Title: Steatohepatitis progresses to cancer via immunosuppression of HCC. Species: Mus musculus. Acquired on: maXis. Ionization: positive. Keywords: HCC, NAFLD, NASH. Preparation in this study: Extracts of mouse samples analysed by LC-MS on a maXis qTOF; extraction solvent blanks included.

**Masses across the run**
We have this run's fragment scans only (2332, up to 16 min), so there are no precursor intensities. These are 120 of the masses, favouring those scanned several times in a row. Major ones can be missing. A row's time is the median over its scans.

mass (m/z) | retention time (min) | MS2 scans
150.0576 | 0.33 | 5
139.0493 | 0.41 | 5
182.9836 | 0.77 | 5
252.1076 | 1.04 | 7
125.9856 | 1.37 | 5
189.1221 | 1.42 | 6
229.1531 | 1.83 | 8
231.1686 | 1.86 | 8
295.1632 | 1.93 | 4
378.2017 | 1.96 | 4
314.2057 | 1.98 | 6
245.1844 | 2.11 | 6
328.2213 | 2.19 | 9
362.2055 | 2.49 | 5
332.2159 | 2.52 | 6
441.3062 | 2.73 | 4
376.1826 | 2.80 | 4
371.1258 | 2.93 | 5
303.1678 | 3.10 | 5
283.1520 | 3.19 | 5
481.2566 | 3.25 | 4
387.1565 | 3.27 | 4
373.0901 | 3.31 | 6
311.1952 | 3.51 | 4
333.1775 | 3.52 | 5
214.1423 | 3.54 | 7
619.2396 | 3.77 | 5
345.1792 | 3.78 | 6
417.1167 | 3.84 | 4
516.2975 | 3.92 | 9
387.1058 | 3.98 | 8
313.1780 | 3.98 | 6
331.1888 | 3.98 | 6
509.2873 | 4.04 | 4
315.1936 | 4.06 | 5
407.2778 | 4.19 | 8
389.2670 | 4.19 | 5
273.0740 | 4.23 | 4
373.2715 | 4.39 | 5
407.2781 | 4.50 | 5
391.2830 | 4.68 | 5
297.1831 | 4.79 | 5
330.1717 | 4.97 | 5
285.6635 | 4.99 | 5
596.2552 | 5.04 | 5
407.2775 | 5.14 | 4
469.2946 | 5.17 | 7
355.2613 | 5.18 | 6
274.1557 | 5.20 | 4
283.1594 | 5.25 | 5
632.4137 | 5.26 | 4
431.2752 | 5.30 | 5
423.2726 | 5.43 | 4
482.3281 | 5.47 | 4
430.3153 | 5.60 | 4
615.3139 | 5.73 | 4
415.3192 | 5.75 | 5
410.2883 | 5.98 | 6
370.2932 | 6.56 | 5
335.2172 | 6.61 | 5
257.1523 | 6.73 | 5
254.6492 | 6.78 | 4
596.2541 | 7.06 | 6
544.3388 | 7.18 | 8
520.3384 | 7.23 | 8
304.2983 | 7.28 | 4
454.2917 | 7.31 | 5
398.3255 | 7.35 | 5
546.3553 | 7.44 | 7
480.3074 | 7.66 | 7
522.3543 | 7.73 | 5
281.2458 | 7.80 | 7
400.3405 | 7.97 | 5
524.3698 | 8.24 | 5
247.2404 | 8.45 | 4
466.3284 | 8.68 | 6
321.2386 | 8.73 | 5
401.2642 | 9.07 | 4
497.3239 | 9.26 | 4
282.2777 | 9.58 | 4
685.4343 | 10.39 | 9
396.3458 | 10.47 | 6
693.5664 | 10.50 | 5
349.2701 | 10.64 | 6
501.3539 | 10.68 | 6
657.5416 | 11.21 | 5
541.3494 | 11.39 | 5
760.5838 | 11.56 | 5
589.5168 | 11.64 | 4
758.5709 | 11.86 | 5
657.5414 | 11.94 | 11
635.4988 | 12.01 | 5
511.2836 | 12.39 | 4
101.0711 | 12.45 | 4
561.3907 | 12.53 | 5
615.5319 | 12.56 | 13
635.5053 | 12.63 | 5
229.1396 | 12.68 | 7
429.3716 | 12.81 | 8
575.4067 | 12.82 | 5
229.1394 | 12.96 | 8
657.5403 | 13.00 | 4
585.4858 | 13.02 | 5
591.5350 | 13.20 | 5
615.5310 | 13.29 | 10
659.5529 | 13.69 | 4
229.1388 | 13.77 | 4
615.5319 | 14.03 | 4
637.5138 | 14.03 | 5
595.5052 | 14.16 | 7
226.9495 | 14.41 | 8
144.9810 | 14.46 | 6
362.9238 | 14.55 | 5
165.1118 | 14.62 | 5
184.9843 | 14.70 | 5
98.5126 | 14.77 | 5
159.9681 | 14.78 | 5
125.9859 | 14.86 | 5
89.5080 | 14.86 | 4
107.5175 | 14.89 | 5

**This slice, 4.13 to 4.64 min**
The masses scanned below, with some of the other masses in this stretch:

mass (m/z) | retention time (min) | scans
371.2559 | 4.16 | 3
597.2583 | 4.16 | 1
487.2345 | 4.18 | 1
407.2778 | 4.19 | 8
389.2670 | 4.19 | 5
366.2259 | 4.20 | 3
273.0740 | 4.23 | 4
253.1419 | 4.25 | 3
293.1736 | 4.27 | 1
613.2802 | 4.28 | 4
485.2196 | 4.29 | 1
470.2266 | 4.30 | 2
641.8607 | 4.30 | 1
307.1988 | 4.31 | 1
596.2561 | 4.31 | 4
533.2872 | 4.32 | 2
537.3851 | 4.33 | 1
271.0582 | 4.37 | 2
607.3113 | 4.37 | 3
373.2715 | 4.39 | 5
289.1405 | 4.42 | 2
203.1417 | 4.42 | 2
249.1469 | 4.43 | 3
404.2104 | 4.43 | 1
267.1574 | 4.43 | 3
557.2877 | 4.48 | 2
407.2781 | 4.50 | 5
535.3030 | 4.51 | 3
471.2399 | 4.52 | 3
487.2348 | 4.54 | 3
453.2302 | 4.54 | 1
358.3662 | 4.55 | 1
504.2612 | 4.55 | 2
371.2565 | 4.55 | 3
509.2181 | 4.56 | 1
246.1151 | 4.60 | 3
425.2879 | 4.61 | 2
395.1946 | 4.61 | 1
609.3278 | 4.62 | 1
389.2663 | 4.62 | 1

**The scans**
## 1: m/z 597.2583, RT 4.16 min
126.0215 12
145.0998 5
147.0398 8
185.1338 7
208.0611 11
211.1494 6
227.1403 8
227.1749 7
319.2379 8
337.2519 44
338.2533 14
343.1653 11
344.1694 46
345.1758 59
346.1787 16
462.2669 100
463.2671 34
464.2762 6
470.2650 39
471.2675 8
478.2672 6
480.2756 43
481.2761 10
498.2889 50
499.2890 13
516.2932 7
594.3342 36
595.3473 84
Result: [M+H]+ of C26H45NO10S2; a weak lead is 3-Sulfocholyltaurine, CC(CCC(=O)NCCS(=O)(=O)O)C1CCC2C3C(O)CC4CC(OS(=O)(=O)O)CCC4(C)C3CC(O)C12C or something close to it. What was isolated is the M+1 isotope of that ion.

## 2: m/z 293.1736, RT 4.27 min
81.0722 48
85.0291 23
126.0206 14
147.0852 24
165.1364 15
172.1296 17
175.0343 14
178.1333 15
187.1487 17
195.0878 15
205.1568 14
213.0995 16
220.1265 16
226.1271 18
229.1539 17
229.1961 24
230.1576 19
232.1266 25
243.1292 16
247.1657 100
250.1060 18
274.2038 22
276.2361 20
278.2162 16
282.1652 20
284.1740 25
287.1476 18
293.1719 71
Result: Ion formula C17H25O4+; adduct and structure open. Some main peaks are unassigned, so the spectrum may be mixed.

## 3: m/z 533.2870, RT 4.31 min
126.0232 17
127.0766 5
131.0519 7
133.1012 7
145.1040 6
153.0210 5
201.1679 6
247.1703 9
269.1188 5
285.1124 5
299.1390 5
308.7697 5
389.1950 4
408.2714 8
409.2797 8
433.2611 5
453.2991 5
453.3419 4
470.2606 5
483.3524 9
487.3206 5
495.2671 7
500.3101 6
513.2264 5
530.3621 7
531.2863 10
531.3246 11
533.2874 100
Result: By mass alone: 133.1012 C10H13+.

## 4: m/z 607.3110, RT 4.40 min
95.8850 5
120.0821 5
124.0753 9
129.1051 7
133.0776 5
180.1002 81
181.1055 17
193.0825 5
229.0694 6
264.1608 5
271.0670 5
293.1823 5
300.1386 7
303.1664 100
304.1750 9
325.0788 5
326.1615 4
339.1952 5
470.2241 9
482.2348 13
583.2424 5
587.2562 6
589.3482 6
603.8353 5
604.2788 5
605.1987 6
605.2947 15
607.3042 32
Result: C33H43N4O7+; most likely C33H42N4O7 as [M+H]+. No structure assigned. This scan alone may not settle the call.
Fragment ions: 607.3042 = precursor; 470.2241 = C25H32N3O6+; 339.1952 = C22H27O3+; 326.1615 = C22H20N3+; 325.0788 = C17H13N2O5+; 304.1750 = C14H26NO6+; 300.1386 = C21H18NO+; 271.0670 = C9H11N4O6+; 180.1002 = C10H14NO2+; 124.0753 = C7H10NO+

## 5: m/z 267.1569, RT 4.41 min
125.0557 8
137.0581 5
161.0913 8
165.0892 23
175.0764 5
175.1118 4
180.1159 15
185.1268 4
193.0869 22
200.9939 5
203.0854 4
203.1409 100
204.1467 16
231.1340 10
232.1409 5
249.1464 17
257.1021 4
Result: C15H23O4+; most likely C15H22O4 as [M+H]+. No structure assigned. This scan alone may not settle the call.
Fragment ions: 249.1464 = C15H21O3+; 203.1409 = C14H19O+; 175.1118 = C12H15O+; 165.0892 = C10H13O2+; 137.0581 = C8H9O2+

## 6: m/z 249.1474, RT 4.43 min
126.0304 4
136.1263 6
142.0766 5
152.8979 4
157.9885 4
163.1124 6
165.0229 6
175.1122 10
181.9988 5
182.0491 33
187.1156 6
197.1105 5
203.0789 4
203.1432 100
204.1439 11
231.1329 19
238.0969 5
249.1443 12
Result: Comes out with scan 5, and the two masses fit one molecule, C15H22O4, as [M+H]+ there and [M+H-H2O]+ here. The ion is then C15H21O3+.
Fragment ions: 249.1443 = precursor; 203.1432 = C14H19O+

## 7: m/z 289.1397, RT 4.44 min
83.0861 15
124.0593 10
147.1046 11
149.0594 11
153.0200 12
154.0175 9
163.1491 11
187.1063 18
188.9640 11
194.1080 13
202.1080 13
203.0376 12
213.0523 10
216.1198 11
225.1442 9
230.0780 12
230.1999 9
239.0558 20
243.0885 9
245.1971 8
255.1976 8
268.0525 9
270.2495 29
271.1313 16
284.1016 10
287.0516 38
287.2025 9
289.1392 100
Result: Appears at about the same time as scan 5, and the two masses fit one molecule, C15H22O4, as [M+H]+ there and [M+Na]+ here. That would make the ion C15H22NaO4+.

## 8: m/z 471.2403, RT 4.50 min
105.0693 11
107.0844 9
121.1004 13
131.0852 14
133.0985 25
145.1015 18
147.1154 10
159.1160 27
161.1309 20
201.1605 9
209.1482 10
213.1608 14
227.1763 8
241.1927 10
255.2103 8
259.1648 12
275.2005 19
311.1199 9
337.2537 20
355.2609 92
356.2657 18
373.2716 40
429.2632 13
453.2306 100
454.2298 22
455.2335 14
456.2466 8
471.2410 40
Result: Ion formula C24H39O7S+; adduct and structure open. This scan alone may not settle the call.
Fragment ions: 471.2410 = precursor; 453.2306 = C24H37O6S+; 373.2716 = C24H37O3+; 337.2537 = C21H37OS+; 255.2103 = C19H27+; 241.1927 = C18H25+; 227.1763 = C17H23+; 161.1309 = C12H17+; 159.1160 = C12H15+; 147.1154 = C11H15+; 145.1015 = C11H13+; 131.0852 = C10H11+; 121.1004 = C9H13+; 107.0844 = C8H11+; 105.0693 = C8H9+

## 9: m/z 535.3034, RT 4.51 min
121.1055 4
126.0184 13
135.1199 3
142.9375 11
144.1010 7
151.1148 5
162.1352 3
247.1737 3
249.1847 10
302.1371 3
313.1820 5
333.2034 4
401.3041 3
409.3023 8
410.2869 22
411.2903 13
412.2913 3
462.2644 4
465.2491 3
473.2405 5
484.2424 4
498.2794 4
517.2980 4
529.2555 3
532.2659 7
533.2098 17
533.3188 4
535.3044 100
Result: C25H47N2O8S+; most likely C25H46N2O8S as [M+H]+. No structure assigned. This scan alone may not settle the call.
Fragment ions: 535.3044 = precursor; 465.2491 = C22H41O8S+; 410.2869 = C23H40NO5+; 409.3023 = C23H41N2O4+; 401.3041 = C23H45O3S+; 249.1847 = C16H25O2+; 144.1010 = C7H14NO2+; 126.0184 = C5H4NO3+
Chance of each structure for C25H46N2O8S [M+H]+: C[N+](C)(C)CC(CC(=O)[O-])OC(=O)CCCCCCCC=CCCCCCC(=O)NCCS(=O)(=O)O (in silico): 0.15; other: 0.85

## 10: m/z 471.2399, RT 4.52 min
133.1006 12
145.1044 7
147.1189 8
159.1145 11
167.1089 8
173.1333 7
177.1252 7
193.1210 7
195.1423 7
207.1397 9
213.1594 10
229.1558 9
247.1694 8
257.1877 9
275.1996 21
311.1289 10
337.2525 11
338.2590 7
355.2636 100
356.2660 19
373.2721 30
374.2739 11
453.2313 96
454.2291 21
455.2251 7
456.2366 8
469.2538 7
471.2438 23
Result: Ion formula C24H39O7S+; adduct and structure open. This scan alone may not settle the call.
Fragment ions: 471.2438 = precursor; 453.2313 = C24H37O6S+; 373.2721 = C24H37O3+; 355.2636 = C21H39O2S+; 337.2525 = C21H37OS+; 311.1289 = C16H23O4S+; 275.1996 = C18H27O2+; 257.1877 = C18H25O+; 229.1558 = C16H21O+; 207.1397 = C10H23O2S+; 193.1210 = C12H17O2+; 177.1252 = C12H17O+; 147.1189 = C8H19S+; 145.1044 = C8H17S+; 133.1006 = C10H13+

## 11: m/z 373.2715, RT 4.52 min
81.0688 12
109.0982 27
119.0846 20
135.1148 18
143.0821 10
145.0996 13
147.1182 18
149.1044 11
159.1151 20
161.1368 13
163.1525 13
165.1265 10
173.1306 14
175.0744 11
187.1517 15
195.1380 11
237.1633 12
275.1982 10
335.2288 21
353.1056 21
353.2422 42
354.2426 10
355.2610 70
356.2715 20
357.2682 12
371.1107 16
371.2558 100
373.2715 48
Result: Ion formula C24H37O3+; adduct and structure open.

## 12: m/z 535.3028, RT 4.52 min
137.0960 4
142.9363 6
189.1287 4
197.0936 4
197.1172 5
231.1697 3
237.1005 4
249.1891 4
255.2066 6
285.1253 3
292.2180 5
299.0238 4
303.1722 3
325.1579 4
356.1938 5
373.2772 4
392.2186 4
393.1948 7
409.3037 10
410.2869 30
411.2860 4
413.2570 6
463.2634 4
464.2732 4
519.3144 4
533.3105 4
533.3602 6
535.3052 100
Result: C25H47N2O8S+; most likely C25H46N2O8S as [M+H]+. No structure assigned. This scan alone may not settle the call.
Fragment ions: 535.3052 = precursor; 463.2634 = C25H39N2O4S+; 410.2869 = C23H40NO5+; 409.3037 = C23H41N2O4+; 393.1948 = C18H33O7S+; 325.1579 = C12H25N2O8+; 303.1722 = C14H27N2O3S+; 255.2066 = C14H27N2O2+; 237.1005 = C15H13N2O+; 231.1697 = C11H23N2O3+; 197.1172 = C11H17O3+; 189.1287 = C10H21OS+; 137.0960 = C9H13O+
Chance of each structure for C25H46N2O8S [M+H]+: C[N+](C)(C)CC(CC(=O)[O-])OC(=O)CCCCCCCC=CCCCCCC(=O)NCCS(=O)(=O)O (in silico): 0.13; other: 0.87

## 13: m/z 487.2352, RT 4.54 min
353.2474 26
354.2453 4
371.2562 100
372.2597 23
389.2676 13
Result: Ion formula probably C24H39O8S+. This scan alone may not settle the call. Some main peaks are unassigned, so the spectrum may be mixed.

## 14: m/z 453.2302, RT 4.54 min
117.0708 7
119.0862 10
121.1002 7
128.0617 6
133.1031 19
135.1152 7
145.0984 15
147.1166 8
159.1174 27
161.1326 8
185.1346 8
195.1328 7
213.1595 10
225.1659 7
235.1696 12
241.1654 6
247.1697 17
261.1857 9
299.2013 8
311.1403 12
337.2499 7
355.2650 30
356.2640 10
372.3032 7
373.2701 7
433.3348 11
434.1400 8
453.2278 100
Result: Ion formula probably C24H37O6S+.

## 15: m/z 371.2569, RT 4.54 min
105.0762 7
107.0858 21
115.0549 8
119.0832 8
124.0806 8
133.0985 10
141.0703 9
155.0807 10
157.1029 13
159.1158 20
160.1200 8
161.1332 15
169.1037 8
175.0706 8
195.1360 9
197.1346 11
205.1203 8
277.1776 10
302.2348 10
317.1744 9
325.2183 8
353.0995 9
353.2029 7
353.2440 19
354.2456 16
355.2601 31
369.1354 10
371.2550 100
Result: Ion formula C24H35O3+; adduct and structure open. Possibly formed in the source.

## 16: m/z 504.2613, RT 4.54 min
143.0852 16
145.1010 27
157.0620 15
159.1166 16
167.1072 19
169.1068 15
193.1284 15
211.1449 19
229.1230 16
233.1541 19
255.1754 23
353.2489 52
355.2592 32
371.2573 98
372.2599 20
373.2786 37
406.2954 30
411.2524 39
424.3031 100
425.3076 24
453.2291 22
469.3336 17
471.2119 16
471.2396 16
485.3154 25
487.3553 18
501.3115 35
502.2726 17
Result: Ion formula probably C24H42NO8S+.
Fragment ions: 424.3031 = C24H42NO5+; 411.2524 = C23H39O4S+; 406.2954 = C24H40NO4+; 371.2573 = C21H39O3S+; 255.1754 = C15H27OS+; 229.1230 = C12H21O2S+; 159.1166 = C12H15+; 145.1010 = C11H13+; 143.0852 = C11H11+

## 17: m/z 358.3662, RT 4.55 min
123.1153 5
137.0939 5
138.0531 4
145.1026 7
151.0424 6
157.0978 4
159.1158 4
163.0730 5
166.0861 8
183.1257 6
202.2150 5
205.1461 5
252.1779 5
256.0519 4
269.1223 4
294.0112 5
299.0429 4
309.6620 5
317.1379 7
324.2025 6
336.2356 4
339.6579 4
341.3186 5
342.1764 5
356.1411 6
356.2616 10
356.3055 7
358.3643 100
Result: Ion formula probably C22H48NO2+. This scan alone may not settle the call.

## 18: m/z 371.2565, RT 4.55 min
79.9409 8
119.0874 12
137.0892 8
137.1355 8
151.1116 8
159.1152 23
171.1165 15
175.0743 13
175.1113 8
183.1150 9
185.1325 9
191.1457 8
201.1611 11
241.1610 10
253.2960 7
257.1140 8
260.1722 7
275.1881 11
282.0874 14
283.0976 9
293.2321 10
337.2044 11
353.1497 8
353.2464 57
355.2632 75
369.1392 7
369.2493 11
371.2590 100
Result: Ion formula C24H35O3+; adduct and structure open.

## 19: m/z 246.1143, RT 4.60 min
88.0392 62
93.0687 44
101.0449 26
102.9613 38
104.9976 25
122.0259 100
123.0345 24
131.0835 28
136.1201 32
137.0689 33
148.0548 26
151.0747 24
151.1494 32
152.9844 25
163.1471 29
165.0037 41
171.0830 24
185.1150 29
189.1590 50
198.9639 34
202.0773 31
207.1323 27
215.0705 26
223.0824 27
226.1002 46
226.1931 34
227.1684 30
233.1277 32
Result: Neutral losses: CH5N to 215.0705, C2H5NO2 to 171.0830. By mass alone: 88.0392 C3H6NO2+.

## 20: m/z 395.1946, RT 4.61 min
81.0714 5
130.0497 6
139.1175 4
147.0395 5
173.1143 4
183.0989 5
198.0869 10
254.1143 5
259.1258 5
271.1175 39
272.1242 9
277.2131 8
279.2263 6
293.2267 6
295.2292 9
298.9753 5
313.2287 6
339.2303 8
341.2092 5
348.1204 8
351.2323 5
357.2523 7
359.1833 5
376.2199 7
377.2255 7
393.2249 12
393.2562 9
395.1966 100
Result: Ion formula probably C23H27N2O4+.

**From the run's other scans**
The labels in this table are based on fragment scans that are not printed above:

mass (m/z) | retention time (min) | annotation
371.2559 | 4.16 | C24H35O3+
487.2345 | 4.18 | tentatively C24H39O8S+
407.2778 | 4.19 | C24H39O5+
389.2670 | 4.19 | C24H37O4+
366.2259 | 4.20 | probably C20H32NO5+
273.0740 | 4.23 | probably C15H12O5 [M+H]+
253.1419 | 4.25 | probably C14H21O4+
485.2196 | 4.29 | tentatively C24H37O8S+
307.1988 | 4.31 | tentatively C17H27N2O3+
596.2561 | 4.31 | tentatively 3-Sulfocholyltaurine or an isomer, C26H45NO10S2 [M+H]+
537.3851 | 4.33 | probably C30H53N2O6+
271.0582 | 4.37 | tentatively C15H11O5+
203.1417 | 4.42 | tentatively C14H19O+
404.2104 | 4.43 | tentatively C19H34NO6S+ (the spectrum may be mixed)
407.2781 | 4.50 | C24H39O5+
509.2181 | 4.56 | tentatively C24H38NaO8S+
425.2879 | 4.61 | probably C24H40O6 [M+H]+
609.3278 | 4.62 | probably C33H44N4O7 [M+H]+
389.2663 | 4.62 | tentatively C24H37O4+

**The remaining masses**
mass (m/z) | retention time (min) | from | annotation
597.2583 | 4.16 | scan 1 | perhaps an isotope peak of C26H46NO10S2+
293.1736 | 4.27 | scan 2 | probably C17H25O4+ (the spectrum may be mixed)
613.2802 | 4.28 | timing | probably [M+NH4]+ of the molecule that gives 596.2561 (tentatively 3-Sulfocholyltaurine or an isomer)
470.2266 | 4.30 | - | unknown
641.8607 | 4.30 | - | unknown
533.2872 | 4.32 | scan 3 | unknown
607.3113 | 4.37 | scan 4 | probably C33H42N4O7 [M+H]+
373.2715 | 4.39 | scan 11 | probably C24H37O3+
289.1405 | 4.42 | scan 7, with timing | probably [M+Na]+ of the molecule that gives 267.1574 (C15H22O4)
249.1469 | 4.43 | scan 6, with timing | probably [M+H-H2O]+ of the molecule that gives 267.1574 (C15H22O4)
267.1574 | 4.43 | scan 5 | probably C15H22O4 [M+H]+
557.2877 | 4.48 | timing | probably [M+Na]+ of the molecule that gives 535.3030 (C25H46N2O8S)
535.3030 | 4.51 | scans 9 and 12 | probably C25H46N2O8S [M+H]+
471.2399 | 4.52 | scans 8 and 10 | probably C24H39O7S+
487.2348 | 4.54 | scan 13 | tentatively C24H39O8S+ (the spectrum may be mixed)
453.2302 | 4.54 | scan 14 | tentatively C24H37O6S+
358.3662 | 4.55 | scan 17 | tentatively C22H48NO2+
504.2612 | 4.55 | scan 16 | tentatively C24H42NO8S+
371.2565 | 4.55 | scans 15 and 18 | probably C24H35O3+
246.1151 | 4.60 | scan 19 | unknown
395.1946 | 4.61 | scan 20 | tentatively C23H27N2O4+

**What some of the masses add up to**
- At 4.31 min, 2 masses probably come from one molecule, tentatively 3-Sulfocholyltaurine or an isomer (C26H45NO10S2): 596.2561 [M+H]+ and 613.2802 [M+NH4]+.
- At 4.43 min, 3 masses probably come from one molecule, C15H22O4: 267.1574 [M+H]+, 289.1405 [M+Na]+ and 249.1469 [M+H-H2O]+.
- At 4.51 min, 2 masses probably come from one molecule, C25H46N2O8S: 535.3030 [M+H]+ and 557.2877 [M+Na]+.